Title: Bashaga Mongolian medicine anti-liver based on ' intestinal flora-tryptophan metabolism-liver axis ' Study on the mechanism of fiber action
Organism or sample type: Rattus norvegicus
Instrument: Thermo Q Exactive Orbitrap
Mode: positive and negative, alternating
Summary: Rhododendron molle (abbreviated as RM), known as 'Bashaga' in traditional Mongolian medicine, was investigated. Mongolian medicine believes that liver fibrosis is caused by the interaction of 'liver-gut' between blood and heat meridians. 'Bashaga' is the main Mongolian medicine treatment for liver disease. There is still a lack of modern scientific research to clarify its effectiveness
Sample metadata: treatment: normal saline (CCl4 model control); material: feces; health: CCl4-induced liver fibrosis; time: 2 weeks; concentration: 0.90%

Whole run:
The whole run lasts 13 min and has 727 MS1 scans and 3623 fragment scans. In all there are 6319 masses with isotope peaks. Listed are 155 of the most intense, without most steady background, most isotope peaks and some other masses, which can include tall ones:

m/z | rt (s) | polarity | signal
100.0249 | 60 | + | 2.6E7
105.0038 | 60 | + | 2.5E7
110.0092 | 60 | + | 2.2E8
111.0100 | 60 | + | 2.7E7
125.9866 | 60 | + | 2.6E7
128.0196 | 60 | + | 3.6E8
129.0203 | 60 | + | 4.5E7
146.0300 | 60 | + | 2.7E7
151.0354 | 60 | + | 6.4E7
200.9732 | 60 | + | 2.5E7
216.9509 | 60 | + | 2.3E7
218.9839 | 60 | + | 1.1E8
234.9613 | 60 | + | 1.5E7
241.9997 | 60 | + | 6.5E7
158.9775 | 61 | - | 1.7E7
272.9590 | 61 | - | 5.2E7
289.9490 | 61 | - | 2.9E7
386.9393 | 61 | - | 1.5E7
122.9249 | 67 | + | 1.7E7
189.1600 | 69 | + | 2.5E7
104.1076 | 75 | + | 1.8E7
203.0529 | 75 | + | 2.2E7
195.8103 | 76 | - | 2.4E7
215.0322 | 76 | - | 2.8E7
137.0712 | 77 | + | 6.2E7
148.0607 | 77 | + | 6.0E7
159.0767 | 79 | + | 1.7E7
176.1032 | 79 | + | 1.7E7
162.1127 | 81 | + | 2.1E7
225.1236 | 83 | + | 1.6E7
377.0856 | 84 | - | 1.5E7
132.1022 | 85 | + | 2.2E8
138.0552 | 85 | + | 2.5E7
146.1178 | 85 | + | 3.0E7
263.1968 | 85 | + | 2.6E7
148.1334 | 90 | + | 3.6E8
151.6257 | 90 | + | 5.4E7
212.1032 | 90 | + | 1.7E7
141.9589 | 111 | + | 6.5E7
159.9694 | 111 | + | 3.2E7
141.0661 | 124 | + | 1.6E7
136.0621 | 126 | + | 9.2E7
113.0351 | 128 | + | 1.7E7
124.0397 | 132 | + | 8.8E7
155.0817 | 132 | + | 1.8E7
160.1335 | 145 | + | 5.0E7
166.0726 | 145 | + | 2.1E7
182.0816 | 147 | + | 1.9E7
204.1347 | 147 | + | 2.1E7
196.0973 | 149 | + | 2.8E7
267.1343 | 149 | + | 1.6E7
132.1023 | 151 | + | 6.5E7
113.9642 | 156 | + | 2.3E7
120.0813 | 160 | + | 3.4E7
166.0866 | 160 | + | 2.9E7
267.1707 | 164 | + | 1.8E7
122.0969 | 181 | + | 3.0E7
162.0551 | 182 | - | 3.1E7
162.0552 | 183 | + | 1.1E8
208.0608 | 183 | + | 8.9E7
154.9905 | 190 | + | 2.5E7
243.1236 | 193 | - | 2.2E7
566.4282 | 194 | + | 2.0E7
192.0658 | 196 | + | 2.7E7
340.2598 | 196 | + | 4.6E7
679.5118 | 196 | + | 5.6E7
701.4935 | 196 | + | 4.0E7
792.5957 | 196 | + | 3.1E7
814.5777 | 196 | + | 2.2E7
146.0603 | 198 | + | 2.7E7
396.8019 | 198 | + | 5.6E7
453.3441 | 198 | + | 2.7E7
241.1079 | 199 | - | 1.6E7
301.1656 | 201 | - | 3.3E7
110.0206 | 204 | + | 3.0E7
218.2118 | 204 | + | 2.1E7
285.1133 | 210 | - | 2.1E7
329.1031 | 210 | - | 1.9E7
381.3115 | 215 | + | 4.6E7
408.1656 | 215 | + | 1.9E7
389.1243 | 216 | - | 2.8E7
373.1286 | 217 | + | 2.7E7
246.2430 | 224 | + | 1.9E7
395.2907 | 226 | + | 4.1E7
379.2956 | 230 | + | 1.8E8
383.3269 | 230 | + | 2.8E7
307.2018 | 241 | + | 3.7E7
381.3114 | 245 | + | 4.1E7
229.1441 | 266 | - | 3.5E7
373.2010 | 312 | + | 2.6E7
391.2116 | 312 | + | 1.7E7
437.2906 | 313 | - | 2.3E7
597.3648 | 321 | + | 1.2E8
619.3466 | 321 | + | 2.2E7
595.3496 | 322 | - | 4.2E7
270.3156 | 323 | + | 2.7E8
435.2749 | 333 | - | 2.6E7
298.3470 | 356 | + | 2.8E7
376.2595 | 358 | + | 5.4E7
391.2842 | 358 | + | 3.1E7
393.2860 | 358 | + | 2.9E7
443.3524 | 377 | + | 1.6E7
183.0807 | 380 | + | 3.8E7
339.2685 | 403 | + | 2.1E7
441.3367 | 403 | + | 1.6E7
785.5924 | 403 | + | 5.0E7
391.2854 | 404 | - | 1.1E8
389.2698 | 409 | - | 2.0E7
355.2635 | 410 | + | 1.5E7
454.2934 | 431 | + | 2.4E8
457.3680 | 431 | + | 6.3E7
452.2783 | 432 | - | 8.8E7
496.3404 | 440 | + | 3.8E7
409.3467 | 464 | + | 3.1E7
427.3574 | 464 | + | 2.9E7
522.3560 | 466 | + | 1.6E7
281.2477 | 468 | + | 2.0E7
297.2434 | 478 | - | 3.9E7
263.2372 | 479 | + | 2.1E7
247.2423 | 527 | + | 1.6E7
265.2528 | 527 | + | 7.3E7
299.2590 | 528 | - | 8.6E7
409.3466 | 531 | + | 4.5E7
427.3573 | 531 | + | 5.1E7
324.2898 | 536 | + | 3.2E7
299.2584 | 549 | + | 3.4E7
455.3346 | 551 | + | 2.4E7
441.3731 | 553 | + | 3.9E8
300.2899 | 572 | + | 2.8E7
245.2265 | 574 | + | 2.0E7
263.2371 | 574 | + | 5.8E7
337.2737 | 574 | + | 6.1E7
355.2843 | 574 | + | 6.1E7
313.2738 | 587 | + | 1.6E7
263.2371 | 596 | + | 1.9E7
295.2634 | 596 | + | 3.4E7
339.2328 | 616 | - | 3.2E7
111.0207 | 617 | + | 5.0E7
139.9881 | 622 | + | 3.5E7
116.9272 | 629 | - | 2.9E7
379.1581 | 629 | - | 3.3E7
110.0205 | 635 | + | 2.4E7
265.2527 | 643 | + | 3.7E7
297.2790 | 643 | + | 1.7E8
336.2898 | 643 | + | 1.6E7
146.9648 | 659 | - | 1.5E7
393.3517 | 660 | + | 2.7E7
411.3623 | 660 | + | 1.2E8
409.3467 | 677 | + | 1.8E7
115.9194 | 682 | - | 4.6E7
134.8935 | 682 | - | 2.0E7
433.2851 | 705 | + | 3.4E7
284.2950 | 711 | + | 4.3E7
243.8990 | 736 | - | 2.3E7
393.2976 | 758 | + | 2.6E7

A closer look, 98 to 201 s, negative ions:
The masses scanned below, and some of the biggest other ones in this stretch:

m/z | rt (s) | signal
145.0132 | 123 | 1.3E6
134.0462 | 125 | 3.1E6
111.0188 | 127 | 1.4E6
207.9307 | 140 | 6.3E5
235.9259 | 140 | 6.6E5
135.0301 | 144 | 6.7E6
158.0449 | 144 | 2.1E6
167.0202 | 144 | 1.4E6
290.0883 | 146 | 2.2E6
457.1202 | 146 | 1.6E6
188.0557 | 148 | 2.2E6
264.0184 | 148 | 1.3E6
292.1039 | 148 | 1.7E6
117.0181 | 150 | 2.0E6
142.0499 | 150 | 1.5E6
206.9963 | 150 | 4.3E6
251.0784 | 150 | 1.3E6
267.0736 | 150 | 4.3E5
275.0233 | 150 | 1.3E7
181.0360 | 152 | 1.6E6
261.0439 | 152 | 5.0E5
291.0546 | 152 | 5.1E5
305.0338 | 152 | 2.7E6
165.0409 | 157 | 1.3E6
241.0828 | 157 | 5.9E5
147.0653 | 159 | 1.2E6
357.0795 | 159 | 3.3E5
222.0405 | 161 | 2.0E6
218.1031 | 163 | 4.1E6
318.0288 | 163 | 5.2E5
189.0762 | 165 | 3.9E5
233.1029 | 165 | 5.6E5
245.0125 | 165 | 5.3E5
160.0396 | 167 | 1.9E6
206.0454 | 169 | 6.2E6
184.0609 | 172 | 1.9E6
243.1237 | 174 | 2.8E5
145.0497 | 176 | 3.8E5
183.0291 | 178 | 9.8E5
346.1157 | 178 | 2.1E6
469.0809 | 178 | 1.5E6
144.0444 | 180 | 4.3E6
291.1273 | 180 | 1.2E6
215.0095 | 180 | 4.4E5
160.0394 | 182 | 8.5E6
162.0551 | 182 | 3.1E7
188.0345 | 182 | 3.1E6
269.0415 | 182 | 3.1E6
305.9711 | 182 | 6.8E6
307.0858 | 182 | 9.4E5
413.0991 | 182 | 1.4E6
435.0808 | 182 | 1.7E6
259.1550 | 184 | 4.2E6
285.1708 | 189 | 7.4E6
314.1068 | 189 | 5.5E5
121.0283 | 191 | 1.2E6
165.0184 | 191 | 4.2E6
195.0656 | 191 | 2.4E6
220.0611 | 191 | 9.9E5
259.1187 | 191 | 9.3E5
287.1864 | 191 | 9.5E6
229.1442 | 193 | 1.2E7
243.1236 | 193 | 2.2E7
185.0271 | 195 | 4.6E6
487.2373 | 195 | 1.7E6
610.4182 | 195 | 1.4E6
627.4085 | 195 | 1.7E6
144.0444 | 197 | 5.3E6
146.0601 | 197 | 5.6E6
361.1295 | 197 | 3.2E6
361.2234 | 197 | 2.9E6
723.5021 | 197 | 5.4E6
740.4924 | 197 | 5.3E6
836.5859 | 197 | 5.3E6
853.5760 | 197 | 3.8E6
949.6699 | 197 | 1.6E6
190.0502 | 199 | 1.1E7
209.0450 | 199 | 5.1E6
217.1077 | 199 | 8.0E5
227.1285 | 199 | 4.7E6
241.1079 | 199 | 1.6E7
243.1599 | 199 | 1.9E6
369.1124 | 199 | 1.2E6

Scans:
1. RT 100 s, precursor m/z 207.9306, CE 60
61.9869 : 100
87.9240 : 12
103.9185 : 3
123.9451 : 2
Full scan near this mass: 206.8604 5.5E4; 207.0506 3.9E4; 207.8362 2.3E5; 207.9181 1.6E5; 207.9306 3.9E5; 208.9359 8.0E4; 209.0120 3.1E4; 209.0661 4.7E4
Reads as inorganic or metal-containing ion. Confidence 0.80. The spectrum may be mixed.

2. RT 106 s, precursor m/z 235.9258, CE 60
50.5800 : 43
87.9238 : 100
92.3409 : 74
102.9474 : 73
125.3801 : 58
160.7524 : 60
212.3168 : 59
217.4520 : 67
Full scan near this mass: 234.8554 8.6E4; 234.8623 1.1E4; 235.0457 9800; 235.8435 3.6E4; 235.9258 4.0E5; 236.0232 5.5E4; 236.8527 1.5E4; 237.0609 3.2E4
Reads as inorganic or metal-containing ion. A better scan would help confirm this. Confidence 0.78.

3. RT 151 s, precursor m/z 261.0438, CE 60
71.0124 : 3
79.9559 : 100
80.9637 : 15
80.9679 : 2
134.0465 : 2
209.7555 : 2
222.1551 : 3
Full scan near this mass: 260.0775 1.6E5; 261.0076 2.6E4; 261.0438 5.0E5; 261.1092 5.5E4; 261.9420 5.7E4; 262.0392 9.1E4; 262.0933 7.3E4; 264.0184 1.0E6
Reads as inorganic or metal-containing ion. Confidence 0.65.

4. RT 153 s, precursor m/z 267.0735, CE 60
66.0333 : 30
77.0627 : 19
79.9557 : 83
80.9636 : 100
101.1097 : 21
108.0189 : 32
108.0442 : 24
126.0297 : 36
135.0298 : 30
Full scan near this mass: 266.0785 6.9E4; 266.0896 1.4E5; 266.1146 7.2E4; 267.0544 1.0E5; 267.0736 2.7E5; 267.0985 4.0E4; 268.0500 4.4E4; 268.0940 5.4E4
The ion is C10H11N4O5-. A better scan would help confirm this. Some main peaks are unassigned, so the spectrum may be mixed.

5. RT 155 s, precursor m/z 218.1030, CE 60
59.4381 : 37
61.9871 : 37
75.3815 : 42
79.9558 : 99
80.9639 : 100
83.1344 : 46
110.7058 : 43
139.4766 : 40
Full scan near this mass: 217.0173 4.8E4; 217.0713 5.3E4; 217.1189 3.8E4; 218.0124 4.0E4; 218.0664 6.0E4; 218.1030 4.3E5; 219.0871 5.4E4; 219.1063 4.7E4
Tentative composition C9H16NO5-. A better scan would help confirm this. Some main peaks are unassigned, so the spectrum may be mixed.

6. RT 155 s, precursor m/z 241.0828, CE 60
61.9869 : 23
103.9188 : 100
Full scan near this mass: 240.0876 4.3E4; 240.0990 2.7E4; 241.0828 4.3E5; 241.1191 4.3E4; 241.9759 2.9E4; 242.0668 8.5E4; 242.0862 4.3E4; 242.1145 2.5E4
Reads as inorganic or metal-containing ion. Confidence 0.80.

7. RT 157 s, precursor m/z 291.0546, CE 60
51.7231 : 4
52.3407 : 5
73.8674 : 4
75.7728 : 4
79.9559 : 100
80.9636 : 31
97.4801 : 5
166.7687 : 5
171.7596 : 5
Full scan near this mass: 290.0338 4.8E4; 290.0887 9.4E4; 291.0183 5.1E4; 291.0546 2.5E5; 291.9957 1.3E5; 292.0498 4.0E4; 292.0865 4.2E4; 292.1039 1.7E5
Reads as inorganic or metal-containing ion. Confidence 0.80.

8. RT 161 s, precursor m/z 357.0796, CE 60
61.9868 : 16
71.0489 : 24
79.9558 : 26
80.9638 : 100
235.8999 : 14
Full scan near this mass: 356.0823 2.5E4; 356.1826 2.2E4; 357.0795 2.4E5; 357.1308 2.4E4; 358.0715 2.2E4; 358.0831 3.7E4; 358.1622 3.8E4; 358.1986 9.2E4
Tentative composition C11H21N2O7S2-. A better scan would help confirm this.

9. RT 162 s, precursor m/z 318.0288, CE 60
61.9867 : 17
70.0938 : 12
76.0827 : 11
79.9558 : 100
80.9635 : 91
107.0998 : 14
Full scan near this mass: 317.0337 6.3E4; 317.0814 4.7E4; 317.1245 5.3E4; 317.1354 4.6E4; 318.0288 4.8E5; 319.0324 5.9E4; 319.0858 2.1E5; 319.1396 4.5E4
Reads as inorganic or metal-containing ion. A better scan would help confirm this. Confidence 0.78.

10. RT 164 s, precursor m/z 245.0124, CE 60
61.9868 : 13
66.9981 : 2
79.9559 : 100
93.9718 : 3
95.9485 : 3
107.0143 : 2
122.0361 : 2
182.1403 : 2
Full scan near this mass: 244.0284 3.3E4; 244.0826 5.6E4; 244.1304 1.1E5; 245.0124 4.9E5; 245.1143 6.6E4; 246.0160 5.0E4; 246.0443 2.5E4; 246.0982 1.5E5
Reads as inorganic or metal-containing ion. Confidence 0.65.

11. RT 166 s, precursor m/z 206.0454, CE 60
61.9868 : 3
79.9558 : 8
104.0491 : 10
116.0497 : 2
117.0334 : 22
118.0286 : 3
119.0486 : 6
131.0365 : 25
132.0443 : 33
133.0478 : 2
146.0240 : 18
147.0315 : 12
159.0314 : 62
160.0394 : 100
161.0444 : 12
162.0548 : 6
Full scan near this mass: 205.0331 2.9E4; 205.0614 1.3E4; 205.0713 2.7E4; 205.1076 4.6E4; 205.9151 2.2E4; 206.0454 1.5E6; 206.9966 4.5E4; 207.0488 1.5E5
Tentative composition C10H8NO4-.

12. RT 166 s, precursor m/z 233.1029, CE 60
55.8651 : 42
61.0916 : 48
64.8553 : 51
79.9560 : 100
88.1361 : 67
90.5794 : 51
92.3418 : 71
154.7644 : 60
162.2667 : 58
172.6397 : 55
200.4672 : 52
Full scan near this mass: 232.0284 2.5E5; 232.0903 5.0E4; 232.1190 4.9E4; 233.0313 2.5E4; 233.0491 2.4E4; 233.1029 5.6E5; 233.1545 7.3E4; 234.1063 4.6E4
Reads as inorganic or metal-containing ion. A better scan would help confirm this. Confidence 0.78.

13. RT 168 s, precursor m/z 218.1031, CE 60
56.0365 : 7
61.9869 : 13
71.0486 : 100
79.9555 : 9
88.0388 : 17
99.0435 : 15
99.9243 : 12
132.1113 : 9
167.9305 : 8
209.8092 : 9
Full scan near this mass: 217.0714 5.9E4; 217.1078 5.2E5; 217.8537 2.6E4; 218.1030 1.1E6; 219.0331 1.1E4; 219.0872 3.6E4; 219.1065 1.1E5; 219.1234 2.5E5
Tentative composition C9H16NO5-. Some main peaks are unassigned, so the spectrum may be mixed.

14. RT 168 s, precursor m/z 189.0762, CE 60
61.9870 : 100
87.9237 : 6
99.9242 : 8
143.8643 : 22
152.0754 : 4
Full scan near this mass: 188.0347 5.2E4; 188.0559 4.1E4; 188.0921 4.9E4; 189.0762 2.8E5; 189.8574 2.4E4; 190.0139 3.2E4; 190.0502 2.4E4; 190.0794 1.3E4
Reads as inorganic or metal-containing ion. Confidence 0.80.

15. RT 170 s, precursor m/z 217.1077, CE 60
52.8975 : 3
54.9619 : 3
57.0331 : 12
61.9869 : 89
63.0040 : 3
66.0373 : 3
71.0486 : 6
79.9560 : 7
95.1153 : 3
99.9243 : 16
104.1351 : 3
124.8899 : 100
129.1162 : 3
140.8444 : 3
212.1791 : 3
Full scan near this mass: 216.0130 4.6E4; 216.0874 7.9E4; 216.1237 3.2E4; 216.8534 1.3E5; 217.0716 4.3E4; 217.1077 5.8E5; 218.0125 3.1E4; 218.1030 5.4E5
Reads as inorganic or metal-containing ion. Confidence 0.80.

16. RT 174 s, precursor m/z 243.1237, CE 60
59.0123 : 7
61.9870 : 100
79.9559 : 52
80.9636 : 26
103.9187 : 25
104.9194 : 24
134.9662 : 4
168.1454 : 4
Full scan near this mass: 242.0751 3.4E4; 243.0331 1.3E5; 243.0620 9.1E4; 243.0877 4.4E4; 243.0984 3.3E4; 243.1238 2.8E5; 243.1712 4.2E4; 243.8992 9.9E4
Reads as inorganic or metal-containing ion. Confidence 0.80. The spectrum may be mixed.

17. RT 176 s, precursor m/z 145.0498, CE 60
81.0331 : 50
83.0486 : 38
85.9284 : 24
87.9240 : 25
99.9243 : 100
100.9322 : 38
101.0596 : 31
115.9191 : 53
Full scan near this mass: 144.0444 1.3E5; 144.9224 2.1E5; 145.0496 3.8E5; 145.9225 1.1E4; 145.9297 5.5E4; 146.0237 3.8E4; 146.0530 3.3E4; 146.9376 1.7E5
Tentative composition C6H9O4-. Some main peaks are unassigned, so the spectrum may be mixed.

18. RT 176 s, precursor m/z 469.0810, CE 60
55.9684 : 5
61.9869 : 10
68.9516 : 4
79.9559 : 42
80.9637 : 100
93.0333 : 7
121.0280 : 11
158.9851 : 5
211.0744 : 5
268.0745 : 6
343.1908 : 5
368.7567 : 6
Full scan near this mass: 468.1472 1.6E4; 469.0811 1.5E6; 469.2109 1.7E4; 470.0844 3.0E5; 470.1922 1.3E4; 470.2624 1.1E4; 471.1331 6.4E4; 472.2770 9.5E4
Reads as inorganic or metal-containing ion. Confidence 0.80.

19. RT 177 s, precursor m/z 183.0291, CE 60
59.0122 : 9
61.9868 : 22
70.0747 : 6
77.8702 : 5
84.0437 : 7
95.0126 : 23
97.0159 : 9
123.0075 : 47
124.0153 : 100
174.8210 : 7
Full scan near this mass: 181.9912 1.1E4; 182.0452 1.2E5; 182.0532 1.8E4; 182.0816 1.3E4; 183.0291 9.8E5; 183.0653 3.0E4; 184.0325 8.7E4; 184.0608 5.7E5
Tentative composition C8H7O5-.

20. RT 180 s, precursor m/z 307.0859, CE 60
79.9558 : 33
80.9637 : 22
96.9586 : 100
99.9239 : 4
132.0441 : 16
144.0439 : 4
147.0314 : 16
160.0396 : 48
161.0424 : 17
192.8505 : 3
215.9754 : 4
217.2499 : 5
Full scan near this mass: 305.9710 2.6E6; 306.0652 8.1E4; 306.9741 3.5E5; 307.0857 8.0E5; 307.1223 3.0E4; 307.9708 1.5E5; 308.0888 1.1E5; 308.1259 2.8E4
The ion is C12H19O7S-. A better scan would help confirm this.

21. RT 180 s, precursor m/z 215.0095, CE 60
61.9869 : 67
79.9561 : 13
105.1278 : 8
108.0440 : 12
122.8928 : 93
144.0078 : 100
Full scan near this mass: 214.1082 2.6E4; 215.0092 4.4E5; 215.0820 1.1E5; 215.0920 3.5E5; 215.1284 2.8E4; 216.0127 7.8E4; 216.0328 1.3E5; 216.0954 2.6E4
Reads as inorganic or metal-containing ion. Confidence 0.80. The spectrum may be mixed.

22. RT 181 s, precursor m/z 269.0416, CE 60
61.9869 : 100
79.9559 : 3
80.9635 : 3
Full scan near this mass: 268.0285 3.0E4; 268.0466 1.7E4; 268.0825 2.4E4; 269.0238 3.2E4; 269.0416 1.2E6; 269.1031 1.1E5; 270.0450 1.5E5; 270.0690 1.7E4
The ion is C10H9N2O7-. A better scan would help confirm this.

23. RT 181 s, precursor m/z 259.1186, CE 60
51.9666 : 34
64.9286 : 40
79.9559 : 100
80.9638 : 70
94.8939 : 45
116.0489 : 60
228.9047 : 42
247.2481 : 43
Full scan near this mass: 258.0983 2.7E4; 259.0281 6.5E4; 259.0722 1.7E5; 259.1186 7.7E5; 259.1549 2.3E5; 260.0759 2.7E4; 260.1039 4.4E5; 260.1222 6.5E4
Tentative composition C12H19O6-. A better scan would help confirm this. Some main peaks are unassigned, so the spectrum may be mixed.

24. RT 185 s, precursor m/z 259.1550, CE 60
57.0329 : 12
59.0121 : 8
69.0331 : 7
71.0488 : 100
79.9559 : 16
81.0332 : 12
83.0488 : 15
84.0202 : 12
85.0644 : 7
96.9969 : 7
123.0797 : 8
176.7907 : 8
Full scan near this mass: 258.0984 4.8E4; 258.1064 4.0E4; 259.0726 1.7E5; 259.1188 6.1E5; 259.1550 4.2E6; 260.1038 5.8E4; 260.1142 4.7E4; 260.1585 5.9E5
The ion is C13H23O5-.

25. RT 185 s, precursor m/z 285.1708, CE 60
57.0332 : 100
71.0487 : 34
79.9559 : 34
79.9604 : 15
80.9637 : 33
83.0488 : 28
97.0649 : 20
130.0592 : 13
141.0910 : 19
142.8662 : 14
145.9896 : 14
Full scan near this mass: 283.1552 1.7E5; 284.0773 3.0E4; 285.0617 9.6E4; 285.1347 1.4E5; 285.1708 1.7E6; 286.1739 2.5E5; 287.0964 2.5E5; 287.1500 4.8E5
The ion is C15H25O5-.

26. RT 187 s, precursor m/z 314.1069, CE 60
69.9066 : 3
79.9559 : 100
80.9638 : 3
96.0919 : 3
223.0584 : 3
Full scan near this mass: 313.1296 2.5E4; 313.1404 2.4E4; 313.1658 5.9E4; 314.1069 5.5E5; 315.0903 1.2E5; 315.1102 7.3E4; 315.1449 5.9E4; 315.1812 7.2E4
Tentative composition C14H20NO5S-.

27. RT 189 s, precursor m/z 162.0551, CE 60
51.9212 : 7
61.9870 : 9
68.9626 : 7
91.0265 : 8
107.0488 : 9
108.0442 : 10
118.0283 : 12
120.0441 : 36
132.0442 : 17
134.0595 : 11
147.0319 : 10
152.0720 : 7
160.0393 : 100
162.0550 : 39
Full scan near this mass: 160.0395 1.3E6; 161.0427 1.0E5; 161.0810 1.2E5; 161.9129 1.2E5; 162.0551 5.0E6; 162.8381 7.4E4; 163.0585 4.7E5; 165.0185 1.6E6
Losses from the precursor: CH2O to 132.0442, C2H2O to 120.0441.

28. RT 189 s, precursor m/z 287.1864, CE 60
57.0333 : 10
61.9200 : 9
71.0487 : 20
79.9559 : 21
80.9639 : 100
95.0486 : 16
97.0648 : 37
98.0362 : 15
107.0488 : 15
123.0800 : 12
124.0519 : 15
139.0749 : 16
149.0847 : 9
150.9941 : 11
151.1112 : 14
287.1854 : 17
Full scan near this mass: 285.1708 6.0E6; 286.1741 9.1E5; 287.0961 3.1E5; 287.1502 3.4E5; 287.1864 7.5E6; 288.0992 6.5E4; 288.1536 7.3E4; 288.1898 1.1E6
Fragments with one fitting formula: 124.0519 C5H6N3O-, 98.0362 C3H4N3O-.

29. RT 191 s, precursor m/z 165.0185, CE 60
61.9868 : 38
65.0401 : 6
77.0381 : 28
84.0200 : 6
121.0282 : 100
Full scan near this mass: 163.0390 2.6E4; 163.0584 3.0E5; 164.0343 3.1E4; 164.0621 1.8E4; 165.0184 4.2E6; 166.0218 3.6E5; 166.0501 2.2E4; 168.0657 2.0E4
Losses from the precursor: CO2 to 121.0282. Fragments with one fitting formula: 65.0401 C5H5-.

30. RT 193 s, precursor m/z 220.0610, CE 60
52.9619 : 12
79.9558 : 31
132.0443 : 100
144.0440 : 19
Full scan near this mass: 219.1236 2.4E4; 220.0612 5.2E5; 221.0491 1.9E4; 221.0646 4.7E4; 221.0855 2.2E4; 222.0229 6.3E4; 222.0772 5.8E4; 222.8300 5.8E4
Tentative composition C11H10NO4-. A better scan would help confirm this.

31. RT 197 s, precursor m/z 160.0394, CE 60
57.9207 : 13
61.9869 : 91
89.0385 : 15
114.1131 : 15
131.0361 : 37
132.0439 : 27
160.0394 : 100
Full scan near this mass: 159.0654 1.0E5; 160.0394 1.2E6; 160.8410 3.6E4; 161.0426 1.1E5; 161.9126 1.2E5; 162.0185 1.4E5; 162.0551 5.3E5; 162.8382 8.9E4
Losses from the precursor: CO to 132.0439. Fragments with one fitting formula: 131.0361 C5H7O4-.

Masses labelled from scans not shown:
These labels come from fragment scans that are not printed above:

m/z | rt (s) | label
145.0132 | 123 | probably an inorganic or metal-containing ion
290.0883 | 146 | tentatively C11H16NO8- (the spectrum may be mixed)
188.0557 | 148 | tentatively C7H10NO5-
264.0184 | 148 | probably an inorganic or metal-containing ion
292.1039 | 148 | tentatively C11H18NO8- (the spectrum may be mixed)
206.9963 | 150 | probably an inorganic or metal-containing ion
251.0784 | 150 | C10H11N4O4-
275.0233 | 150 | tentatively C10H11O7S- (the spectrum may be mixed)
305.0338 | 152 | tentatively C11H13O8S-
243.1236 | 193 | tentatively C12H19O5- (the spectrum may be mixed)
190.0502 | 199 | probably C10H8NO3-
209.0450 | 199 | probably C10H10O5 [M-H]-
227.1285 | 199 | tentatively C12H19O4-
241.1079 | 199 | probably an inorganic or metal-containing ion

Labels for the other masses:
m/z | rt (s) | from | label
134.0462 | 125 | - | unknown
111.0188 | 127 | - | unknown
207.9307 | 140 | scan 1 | probably an inorganic or metal-containing ion
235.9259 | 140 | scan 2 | probably an inorganic or metal-containing ion
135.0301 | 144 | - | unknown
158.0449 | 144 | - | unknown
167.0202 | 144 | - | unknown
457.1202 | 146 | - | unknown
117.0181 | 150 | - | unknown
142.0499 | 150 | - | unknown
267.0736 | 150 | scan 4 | probably C10H11N4O5- (the spectrum may be mixed)
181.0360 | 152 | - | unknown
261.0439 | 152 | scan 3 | probably an inorganic or metal-containing ion
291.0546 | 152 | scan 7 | probably an inorganic or metal-containing ion
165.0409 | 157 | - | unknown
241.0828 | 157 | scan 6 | probably an inorganic or metal-containing ion
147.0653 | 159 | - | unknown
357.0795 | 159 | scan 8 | tentatively C11H21N2O7S2-
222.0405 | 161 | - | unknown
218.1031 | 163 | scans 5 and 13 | tentatively C9H16NO5- (the spectrum may be mixed)
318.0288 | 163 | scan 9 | probably an inorganic or metal-containing ion
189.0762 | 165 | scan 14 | probably an inorganic or metal-containing ion
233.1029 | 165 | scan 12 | probably an inorganic or metal-containing ion
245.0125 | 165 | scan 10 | probably an inorganic or metal-containing ion
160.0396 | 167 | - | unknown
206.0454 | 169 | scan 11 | tentatively C10H8NO4-
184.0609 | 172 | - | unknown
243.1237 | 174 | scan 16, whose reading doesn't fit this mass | unknown
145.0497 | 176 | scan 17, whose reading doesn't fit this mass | unknown
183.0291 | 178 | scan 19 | tentatively C8H7O5-
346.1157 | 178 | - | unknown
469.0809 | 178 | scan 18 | probably an inorganic or metal-containing ion
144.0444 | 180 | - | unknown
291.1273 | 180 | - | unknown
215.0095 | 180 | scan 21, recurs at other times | probably an inorganic or metal-containing ion (perhaps background, or a peak's tail)
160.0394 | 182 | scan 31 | unknown
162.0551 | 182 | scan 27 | unknown
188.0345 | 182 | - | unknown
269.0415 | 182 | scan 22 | probably C10H9N2O7-
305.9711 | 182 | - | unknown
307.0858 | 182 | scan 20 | probably C12H19O7S-
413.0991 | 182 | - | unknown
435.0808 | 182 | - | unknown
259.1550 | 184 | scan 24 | probably C13H23O5-
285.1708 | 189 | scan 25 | probably C15H25O5-
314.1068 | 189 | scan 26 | tentatively C14H20NO5S-
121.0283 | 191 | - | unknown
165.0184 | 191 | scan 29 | unknown
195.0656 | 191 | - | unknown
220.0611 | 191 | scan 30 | tentatively C11H10NO4-
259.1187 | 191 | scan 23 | tentatively C12H19O6- (the spectrum may be mixed)
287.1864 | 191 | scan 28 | unknown
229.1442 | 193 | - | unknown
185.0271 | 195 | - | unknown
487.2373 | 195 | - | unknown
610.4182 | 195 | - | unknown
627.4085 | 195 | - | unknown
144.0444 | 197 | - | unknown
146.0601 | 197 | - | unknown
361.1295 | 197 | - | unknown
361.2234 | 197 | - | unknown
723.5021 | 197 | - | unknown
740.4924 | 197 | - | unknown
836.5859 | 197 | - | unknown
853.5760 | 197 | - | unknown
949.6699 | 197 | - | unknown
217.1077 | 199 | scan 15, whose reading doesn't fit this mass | unknown
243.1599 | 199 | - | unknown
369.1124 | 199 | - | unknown